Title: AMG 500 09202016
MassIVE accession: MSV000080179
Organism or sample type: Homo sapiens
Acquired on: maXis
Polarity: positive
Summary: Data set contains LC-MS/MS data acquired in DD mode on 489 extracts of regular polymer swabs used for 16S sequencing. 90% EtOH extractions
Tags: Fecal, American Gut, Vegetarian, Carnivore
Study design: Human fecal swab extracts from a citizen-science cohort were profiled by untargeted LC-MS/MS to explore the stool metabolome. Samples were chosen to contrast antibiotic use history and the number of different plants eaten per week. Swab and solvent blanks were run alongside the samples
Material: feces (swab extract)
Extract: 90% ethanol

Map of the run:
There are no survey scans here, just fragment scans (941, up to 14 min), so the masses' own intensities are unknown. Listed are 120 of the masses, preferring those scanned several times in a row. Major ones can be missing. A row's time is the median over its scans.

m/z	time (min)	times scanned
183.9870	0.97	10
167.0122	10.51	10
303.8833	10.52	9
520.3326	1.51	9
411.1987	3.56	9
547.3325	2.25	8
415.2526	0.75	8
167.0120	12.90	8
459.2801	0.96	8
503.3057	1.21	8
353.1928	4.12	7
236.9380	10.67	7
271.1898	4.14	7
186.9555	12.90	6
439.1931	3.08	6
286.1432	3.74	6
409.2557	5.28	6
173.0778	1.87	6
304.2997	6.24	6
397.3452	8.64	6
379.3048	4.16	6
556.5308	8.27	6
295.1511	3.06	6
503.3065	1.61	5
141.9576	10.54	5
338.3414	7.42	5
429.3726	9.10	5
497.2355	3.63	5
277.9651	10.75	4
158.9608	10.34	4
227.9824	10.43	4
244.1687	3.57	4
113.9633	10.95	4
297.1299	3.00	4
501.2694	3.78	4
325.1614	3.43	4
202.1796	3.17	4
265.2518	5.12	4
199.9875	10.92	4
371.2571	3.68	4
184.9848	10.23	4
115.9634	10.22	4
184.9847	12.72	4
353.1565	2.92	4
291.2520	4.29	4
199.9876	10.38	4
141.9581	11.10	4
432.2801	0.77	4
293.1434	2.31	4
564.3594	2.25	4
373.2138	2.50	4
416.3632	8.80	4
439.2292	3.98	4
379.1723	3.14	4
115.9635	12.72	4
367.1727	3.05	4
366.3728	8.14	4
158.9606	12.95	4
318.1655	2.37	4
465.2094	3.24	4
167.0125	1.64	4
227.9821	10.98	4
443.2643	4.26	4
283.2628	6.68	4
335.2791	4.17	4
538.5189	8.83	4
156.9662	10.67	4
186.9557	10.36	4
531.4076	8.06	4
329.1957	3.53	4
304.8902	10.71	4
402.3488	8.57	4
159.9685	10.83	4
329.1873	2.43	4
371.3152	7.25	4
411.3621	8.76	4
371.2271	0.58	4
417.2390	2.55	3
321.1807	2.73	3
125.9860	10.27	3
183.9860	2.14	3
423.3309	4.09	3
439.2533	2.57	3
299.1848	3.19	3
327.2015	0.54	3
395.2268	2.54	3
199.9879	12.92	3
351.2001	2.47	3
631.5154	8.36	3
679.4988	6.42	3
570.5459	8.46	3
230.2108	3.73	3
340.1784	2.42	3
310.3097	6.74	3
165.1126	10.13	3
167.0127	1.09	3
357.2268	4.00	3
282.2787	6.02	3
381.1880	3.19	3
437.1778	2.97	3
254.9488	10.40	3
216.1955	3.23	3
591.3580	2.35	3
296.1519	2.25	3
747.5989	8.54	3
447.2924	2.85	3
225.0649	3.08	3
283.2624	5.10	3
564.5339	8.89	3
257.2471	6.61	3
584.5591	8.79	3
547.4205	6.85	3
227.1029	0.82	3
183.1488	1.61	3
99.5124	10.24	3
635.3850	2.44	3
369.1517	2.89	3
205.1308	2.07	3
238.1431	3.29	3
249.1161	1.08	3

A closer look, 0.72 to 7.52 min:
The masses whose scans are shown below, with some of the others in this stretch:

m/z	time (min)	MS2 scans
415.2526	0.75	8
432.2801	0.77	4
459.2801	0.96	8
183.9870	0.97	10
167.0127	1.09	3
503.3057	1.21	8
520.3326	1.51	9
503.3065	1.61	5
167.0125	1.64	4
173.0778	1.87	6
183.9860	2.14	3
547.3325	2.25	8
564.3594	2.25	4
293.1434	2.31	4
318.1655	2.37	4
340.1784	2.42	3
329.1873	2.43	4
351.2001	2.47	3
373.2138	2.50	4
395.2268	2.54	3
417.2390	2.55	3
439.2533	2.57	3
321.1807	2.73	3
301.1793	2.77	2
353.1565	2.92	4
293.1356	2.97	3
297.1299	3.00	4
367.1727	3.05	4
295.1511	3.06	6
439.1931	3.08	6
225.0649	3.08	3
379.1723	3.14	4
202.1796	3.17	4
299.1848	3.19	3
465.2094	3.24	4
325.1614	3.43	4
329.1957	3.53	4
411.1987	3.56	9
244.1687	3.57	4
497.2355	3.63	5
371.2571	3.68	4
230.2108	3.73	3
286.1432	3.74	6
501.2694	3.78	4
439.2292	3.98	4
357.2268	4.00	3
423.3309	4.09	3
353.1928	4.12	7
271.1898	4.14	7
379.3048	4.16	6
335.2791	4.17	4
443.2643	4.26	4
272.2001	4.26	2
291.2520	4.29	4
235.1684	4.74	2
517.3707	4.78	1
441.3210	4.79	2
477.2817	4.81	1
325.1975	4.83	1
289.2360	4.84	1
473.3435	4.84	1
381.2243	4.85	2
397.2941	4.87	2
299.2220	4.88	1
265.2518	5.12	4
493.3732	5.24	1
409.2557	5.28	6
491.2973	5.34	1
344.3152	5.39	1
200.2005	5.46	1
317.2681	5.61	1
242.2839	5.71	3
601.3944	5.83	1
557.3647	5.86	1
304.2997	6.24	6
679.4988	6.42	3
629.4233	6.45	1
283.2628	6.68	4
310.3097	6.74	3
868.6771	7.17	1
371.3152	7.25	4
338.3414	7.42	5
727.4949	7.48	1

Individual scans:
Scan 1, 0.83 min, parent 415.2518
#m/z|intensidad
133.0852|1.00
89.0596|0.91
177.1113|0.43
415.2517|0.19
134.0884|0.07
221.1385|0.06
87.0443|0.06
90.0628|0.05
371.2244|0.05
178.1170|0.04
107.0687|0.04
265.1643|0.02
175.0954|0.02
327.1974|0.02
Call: The ion is C18H39O10+. May be an in-source fragment.
Assigned peaks:
  87.0443 = C4H7O2+
  89.0596 = C4H9O2+
  133.0852 = C6H13O3+
  177.1113 = C8H17O4+
  221.1385 = C10H21O5+
  415.2517 = C18H39O10+ (precursor)

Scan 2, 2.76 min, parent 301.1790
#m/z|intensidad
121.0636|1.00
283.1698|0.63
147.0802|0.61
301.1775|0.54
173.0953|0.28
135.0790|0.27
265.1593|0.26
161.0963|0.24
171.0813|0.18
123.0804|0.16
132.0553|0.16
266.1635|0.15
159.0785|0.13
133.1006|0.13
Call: The ion is C19H25O3+.
Assigned peaks:
  121.0636 = C8H9O+
  123.0804 = C8H11O+
  133.1006 = C10H13+
  135.0790 = C9H11O+
  147.0802 = C10H11O+
  161.0963 = C11H13O+
  173.0953 = C12H13O+
  301.1775 = C19H25O3+ (precursor)
Candidates for C19H24O3 [M+H]+, with the chance of each:
  Testolactone, CC12CCC3C(CCC4=CC(=O)C=CC43C)C1CCC(=O)O2: 26%
  CC12C=CC(=O)C=C1CCC1C2C(O)CC2(C)C(=O)CCC12: 12%
  adrenosterone, CC12CC(=O)C3C(CCC4=CC(=O)CCC43C)C1CCC2=O: 8%
  none of these: 54%

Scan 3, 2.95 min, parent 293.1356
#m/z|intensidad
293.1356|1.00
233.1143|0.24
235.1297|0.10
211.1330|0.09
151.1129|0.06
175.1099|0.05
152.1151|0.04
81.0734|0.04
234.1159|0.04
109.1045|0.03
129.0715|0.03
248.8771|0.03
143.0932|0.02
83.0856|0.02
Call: The ion is C14H22NaO5+.
Assigned peaks:
  83.0856 = C6H11+
  211.1330 = C12H19O3+
  233.1143 = C12H18NaO3+
  235.1297 = C12H20NaO3+
  293.1356 = C14H22NaO5+ (precursor)

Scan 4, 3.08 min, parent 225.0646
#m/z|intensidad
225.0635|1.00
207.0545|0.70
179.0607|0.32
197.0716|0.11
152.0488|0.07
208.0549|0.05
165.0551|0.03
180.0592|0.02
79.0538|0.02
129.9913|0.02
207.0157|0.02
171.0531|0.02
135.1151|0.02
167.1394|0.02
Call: C13H8N2O2, seen as [M+H]+. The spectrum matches phenazine-1-carboxylic acid, O=C(O)c1cccc2nc3ccccc3nc12 (MSI level 2).
Assigned peaks:
  152.0488 = C11H6N+
  179.0607 = C12H7N2+
  207.0545 = C13H7N2O+
  225.0635 = C13H9N2O2+ (precursor)

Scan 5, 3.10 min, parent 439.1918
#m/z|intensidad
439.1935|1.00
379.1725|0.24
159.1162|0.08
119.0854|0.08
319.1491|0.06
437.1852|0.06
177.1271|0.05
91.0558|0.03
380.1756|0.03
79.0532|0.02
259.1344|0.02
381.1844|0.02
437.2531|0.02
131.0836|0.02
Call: Likely formula C20H32O9 ([M+Na]+, ion C20H32NaO9+).
Assigned peaks:
  79.0532 = C6H7+
  119.0854 = C9H11+
  159.1162 = C12H15+
  177.1271 = C12H17O+
  319.1491 = C16H24NaO5+
  379.1725 = C18H28NaO7+
  439.1935 = C20H32NaO9+ (precursor)

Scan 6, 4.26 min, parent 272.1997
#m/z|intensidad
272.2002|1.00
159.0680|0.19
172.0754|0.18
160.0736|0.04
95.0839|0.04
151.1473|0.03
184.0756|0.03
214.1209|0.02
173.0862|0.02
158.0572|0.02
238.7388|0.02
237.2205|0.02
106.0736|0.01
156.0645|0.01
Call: [M+H]+ of C18H25NO; best candidate, uncertain: 2-Nonylquinolin-4(1h)-One, CCCCCCCCCc1cc(=O)c2ccccc2[nH]1.
Assigned peaks:
  151.1473 = C11H19+
  159.0680 = C10H9NO+•
  172.0754 = C11H10NO+
  214.1209 = C14H16NO+
  272.2002 = C18H26NO+ (precursor)
Candidates for C18H25NO [M+H]+, with the chance of each:
  2-Nonylquinolin-4(1h)-One, CCCCCCCCCc1cc(=O)c2ccccc2[nH]1: 52%
  none of these: 48%

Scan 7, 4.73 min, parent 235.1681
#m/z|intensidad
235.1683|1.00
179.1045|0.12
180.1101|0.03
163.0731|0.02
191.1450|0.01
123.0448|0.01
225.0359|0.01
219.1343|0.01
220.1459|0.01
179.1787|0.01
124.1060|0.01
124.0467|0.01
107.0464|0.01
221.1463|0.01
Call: The ion is C15H23O2+. This scan alone may not settle the call.

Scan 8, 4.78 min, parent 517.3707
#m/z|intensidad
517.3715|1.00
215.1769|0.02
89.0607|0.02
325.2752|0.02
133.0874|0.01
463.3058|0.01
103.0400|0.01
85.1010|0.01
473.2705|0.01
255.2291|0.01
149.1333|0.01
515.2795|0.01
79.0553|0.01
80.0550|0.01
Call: The ion is C26H54NaO8+. Another ion of the same compound would help confirm this.

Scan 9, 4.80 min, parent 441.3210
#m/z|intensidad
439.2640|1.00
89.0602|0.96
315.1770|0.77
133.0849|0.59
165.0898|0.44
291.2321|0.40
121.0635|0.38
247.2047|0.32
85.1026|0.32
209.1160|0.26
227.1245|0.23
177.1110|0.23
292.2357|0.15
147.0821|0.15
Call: Likely formula C25H44O6 ([M+H]+, ion C25H45O6+). This scan alone may not settle the call.
Assigned peaks:
  121.0635 = C8H9O+
  165.0898 = C10H13O2+
  209.1160 = C12H17O3+
  247.2047 = C17H27O+
  291.2321 = C19H31O2+
Candidates for C25H44O6 [M+H]+, with the chance of each:
  CCCCCCC(C)(C)c1ccc(OCCOCCOCCOCCOCCO)cc1: 21%
  CCCCCCCCCc1ccc(OCCOCCOCCOCCOCCO)cc1: 20%
  none of these: 59%

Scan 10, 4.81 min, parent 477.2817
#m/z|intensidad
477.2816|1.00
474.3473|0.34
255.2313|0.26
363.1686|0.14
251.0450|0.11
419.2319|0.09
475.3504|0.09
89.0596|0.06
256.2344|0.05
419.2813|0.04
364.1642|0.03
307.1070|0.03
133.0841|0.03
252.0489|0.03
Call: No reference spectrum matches. Formula: undetermined. Fragments with one fitting formula: 89.0596 C4H9O2+.

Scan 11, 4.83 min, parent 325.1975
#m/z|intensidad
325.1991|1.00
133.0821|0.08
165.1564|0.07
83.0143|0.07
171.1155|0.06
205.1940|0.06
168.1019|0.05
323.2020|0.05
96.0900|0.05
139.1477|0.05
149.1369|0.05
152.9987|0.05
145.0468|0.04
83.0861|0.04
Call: The ion is C16H30NaO5+. Another ion of the same compound would help confirm this.

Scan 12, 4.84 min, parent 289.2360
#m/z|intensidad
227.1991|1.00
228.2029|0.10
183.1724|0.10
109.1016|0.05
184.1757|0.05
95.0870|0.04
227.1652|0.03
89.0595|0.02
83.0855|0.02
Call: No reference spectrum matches. Ranked ion formulas (unconfirmed): C16H33O4+ 0.26.

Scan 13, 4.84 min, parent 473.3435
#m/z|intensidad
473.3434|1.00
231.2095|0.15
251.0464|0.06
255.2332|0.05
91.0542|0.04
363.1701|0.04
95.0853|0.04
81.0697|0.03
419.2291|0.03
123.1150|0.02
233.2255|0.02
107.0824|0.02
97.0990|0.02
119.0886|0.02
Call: [M+Na]+ of C24H50O7; a weak lead is Hexaethylene glycol monododecyl ether, CCCCCCCCCCCCOCCOCCOCCOCCOCCOCCO or something close to it. Another ion of the same compound would help confirm this.
Assigned peaks:
  81.0697 = C6H9+
  91.0542 = C7H7+
  95.0853 = C7H11+
  231.2095 = C17H27+
  233.2255 = C17H29+
  473.3434 = C24H50NaO7+ (precursor)

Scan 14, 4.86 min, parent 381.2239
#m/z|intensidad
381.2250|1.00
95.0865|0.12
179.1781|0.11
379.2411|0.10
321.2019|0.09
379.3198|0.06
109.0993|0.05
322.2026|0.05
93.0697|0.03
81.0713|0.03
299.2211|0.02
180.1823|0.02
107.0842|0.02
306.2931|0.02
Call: Best ion formula, uncertain: C19H34NaO6+. This scan alone may not settle the call.

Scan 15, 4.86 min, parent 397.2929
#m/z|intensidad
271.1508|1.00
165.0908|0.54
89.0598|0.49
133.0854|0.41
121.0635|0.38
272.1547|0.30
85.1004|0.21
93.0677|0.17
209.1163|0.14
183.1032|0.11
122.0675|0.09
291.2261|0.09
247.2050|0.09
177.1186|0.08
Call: Best ion formula, uncertain: C23H41O5+. This scan alone may not settle the call.
Assigned peaks:
  85.1004 = C6H13+
  121.0635 = C8H9O+
  165.0908 = C10H13O2+
  209.1163 = C12H17O3+
  247.2050 = C17H27O+

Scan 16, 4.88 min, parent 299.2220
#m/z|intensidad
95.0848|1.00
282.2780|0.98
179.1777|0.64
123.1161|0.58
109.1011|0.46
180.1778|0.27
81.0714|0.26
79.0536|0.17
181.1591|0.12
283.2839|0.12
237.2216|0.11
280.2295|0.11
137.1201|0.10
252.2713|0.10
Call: Best ion formula, uncertain: C17H31O4+. This scan alone may not settle the call.

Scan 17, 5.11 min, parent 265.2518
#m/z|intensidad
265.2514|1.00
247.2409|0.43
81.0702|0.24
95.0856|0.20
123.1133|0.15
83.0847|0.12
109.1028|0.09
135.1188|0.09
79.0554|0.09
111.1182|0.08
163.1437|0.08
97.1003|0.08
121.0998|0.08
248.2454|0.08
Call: Tentatively the lipid FA 18:1 (C18H34O2, [M+H-H2O]+). This scan alone may not settle the call.
Assigned peaks:
  81.0702 = C6H9+
  83.0847 = C6H11+
  95.0856 = C7H11+
  97.1003 = C7H13+
  121.0998 = C9H13+
  247.2409 = C18H31+
  265.2514 = C18H33O+ (precursor)

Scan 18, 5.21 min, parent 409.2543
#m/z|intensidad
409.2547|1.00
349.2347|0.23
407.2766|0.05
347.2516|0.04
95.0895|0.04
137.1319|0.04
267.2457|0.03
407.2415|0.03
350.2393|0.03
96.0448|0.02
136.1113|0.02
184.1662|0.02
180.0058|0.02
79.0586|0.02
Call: Best ion formula, uncertain: C21H38NaO6+.
Assigned peaks:
  137.1319 = C10H17+
  349.2347 = C19H34NaO4+
  409.2547 = C21H38NaO6+ (precursor)

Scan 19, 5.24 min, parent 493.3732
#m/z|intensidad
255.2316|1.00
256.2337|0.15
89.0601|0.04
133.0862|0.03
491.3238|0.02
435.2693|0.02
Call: [M+H]+ of C26H52O8; a weak lead is CCCCCCCCCCCCCC(=O)OCCOCCOCCOCCOCCOCCO or something close to it.
Assigned peaks:
  89.0601 = C4H9O2+
  255.2316 = C16H31O2+

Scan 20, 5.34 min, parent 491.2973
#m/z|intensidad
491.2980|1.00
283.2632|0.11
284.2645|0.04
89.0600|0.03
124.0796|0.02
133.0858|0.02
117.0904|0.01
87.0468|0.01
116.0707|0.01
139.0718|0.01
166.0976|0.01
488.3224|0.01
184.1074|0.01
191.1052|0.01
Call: Best ion formula, uncertain: C26H44NaO7+.
Assigned peaks:
  117.0904 = C6H13O2+
  139.0718 = C6H12NaO2+
  191.1052 = C12H15O2+
  283.2632 = C18H35O2+
  491.2980 = C26H44NaO7+ (precursor)

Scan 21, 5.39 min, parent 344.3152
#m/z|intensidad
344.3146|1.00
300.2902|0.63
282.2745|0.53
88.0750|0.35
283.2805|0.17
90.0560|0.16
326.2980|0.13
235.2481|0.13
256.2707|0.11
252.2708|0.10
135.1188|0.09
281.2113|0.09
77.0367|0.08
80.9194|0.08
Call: The ion is C20H42NO3+.

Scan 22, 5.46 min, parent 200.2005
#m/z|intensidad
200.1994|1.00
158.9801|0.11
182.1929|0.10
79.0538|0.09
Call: Best ion formula, uncertain: C12H26NO+.

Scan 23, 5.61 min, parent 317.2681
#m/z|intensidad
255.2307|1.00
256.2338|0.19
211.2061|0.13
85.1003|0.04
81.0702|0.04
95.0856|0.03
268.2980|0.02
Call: Likely 2-(2-hydroxyethoxy)ethyl tetradecanoate, CCCCCCCCCCCCCC(=O)OCCOCCO or a close isomer (C18H36O4, [M+H]+). This scan alone may not settle the call.
Assigned peaks:
  81.0702 = C6H9+
  85.1003 = C6H13+
  255.2307 = C16H31O2+

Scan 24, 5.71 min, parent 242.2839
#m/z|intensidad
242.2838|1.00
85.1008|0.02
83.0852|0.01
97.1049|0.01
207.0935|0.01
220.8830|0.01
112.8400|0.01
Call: The ion is C16H36N+.

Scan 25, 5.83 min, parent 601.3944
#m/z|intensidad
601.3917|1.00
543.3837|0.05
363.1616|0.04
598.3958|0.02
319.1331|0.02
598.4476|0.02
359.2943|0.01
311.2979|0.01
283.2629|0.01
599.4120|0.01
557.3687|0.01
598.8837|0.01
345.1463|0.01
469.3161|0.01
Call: Best ion formula, uncertain: C30H58NaO10+. This scan alone may not settle the call.

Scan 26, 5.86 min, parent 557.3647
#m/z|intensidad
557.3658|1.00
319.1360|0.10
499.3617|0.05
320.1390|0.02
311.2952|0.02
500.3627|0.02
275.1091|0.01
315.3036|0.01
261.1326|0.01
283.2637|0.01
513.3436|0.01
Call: Likely CCCCCCCCCCCCCCCC(=O)OCCOCCOCCOCCOCCOCC(=O)O or a close isomer (C28H54O9, [M+Na]+). Likely class: Carboxylic acids and derivatives.
Assigned peaks:
  261.1326 = C12H21O6+
  275.1091 = C10H20NaO7+
  319.1360 = C12H24NaO8+
  499.3617 = C28H51O7+
  557.3658 = C28H54NaO9+ (precursor)

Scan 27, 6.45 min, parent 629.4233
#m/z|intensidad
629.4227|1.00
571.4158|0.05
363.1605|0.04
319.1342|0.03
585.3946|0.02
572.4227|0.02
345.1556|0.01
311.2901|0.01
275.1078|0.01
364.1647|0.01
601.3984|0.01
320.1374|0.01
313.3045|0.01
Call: Likely formula C32H62O10 ([M+Na]+, ion C32H62NaO10+).
Assigned peaks:
  319.1342 = C12H24NaO8+
  363.1605 = C14H28NaO9+
  571.4158 = C30H60NaO8+
  585.3946 = C30H58NaO9+
  629.4227 = C32H62NaO10+ (precursor)
Candidates for C32H62O10 [M+Na]+, with the chance of each:
  CCCCCCCCCCCCCCCCCC(=O)OCCOCCOCCOCCOCCOCCOCC(=O)O: 35%
  polysorbate 60, CCCCCCCCCCCCCCCCCC(=O)OCCOCC(OCCO)C1OCC(OCCO)C1OCCO: 16%
  none of these: 49%

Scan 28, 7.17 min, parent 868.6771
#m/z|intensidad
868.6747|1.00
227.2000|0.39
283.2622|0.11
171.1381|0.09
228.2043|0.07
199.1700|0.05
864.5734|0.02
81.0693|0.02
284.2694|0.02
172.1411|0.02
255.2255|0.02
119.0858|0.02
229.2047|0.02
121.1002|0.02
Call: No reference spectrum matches. Formula: undetermined. Fragments with one fitting formula: 171.1381 C10H19O2+, 81.0693 C6H9+.

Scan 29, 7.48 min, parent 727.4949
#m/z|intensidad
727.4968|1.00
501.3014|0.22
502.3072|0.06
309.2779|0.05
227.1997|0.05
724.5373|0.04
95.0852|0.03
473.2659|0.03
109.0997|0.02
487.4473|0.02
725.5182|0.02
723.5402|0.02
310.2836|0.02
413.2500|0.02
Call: Best ion formula, uncertain: C38H72NaO11+. Another ion of the same compound would help confirm this.
Assigned peaks:
  95.0852 = C7H11+
  227.1997 = C14H27O2+
  309.2779 = C20H37O2+
  413.2500 = C20H38NaO7+
  501.3014 = C24H46NaO9+
  727.4968 = C38H72NaO11+ (precursor)

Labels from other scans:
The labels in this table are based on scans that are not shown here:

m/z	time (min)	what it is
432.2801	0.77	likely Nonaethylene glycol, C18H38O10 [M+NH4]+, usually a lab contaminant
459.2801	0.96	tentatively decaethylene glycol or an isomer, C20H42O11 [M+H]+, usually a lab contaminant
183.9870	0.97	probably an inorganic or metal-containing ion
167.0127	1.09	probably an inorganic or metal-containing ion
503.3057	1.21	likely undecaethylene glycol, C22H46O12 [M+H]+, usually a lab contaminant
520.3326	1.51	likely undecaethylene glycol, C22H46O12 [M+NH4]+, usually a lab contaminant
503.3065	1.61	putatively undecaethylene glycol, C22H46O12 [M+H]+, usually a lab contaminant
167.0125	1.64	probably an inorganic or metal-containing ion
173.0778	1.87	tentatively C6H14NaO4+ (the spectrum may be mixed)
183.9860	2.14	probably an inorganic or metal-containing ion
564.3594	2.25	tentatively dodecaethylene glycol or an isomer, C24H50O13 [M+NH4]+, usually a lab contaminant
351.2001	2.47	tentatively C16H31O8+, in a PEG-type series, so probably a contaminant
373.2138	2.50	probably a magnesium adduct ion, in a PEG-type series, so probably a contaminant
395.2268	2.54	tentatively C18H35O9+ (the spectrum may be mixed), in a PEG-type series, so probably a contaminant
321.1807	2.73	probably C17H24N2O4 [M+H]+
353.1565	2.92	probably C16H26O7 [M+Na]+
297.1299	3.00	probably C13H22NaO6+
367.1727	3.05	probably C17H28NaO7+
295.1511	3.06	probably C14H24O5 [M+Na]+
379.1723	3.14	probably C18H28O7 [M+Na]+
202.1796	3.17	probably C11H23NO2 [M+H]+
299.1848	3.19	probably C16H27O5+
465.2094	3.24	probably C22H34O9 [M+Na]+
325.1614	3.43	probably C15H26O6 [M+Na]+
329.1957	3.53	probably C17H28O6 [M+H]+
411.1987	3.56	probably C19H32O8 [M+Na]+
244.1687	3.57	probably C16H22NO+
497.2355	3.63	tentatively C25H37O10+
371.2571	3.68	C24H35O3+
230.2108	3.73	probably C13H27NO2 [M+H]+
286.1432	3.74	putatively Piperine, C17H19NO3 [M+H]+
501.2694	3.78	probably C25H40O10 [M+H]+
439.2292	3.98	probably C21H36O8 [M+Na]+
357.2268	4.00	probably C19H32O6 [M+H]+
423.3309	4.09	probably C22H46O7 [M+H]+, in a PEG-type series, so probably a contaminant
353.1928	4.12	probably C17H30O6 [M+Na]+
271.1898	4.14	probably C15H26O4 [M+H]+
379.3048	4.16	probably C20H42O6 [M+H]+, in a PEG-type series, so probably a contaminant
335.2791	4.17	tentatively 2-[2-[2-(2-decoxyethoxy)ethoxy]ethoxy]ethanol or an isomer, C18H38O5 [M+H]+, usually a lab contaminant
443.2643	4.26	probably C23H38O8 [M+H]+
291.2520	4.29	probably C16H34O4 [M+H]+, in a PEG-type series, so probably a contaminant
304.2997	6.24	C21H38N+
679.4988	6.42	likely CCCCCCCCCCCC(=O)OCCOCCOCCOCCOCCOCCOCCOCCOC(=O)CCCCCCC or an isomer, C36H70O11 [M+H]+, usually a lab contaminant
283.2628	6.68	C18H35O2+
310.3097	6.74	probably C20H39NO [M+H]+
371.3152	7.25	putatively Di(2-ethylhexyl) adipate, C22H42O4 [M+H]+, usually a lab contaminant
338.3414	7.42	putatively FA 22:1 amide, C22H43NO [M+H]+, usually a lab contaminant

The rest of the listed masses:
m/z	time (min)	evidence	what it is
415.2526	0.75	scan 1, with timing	probably [M+H]+ of the molecule that gives 432.2801 (likely Nonaethylene glycol), usually a lab contaminant
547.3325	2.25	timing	probably [M+H]+ of the molecule that gives 564.3594 (tentatively dodecaethylene glycol or an isomer), usually a lab contaminant
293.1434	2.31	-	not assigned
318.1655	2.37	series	probably a PEG-type polymer or detergent, in a series 44.026 Da apart in neutral mass
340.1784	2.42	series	probably a PEG-type polymer or detergent, in a series 44.026 Da apart in neutral mass
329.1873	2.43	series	probably a PEG-type polymer or detergent, in a series 44.026 Da apart in neutral mass
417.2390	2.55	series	probably a PEG-type polymer or detergent, in a series 44.026 Da apart in neutral mass
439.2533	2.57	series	probably a PEG-type polymer or detergent, in a series 44.026 Da apart in neutral mass
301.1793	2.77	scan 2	C19H25O3+
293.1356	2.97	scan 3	C14H22NaO5+
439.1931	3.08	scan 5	probably C20H32O9 [M+Na]+
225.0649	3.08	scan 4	putatively phenazine-1-carboxylic acid, C13H8N2O2 [M+H]+
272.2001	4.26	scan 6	tentatively 2-Nonylquinolin-4(1h)-One, C18H25NO [M+H]+
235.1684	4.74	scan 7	probably C15H23O2+
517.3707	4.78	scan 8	probably C26H54NaO8+
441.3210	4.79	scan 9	probably C25H44O6 [M+H]+
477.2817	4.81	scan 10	not assigned
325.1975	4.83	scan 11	probably C16H30NaO5+
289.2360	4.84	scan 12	not assigned
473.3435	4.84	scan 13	tentatively Hexaethylene glycol monododecyl ether or an isomer, C24H50O7 [M+Na]+, usually a lab contaminant
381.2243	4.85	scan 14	tentatively C19H34NaO6+
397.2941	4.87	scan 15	tentatively C23H41O5+
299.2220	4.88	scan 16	tentatively C17H31O4+
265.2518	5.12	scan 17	tentatively FA 18:1, C18H34O2 [M+H-H2O]+
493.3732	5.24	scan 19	tentatively CCCCCCCCCCCCCC(=O)OCCOCCOCCOCCOCCOCCO or an isomer, C26H52O8 [M+H]+, usually a lab contaminant
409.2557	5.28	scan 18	tentatively C21H38NaO6+
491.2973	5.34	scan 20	tentatively C26H44NaO7+
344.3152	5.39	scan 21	probably C20H42NO3+
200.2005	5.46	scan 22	tentatively C12H26NO+
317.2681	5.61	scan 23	likely 2-(2-hydroxyethoxy)ethyl tetradecanoate or an isomer, C18H36O4 [M+H]+, usually a lab contaminant
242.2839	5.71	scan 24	probably C16H36N+
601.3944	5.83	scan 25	tentatively C30H58NaO10+
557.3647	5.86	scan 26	likely CCCCCCCCCCCCCCCC(=O)OCCOCCOCCOCCOCCOCC(=O)O or an isomer, C28H54O9 [M+Na]+, usually a lab contaminant
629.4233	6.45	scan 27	probably C32H62O10 [M+Na]+
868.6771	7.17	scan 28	not assigned
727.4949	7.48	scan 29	tentatively C38H72NaO11+

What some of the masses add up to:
- At 0.77 min, 2 masses probably come from one molecule, likely Nonaethylene glycol (C18H38O10), usually a lab contaminant: 432.2801 [M+NH4]+ and 415.2526 [M+H]+.
- At 2.25 min, 2 masses probably come from one molecule, tentatively dodecaethylene glycol or an isomer (C24H50O13), usually a lab contaminant: 564.3594 [M+NH4]+ and 547.3325 [M+H]+.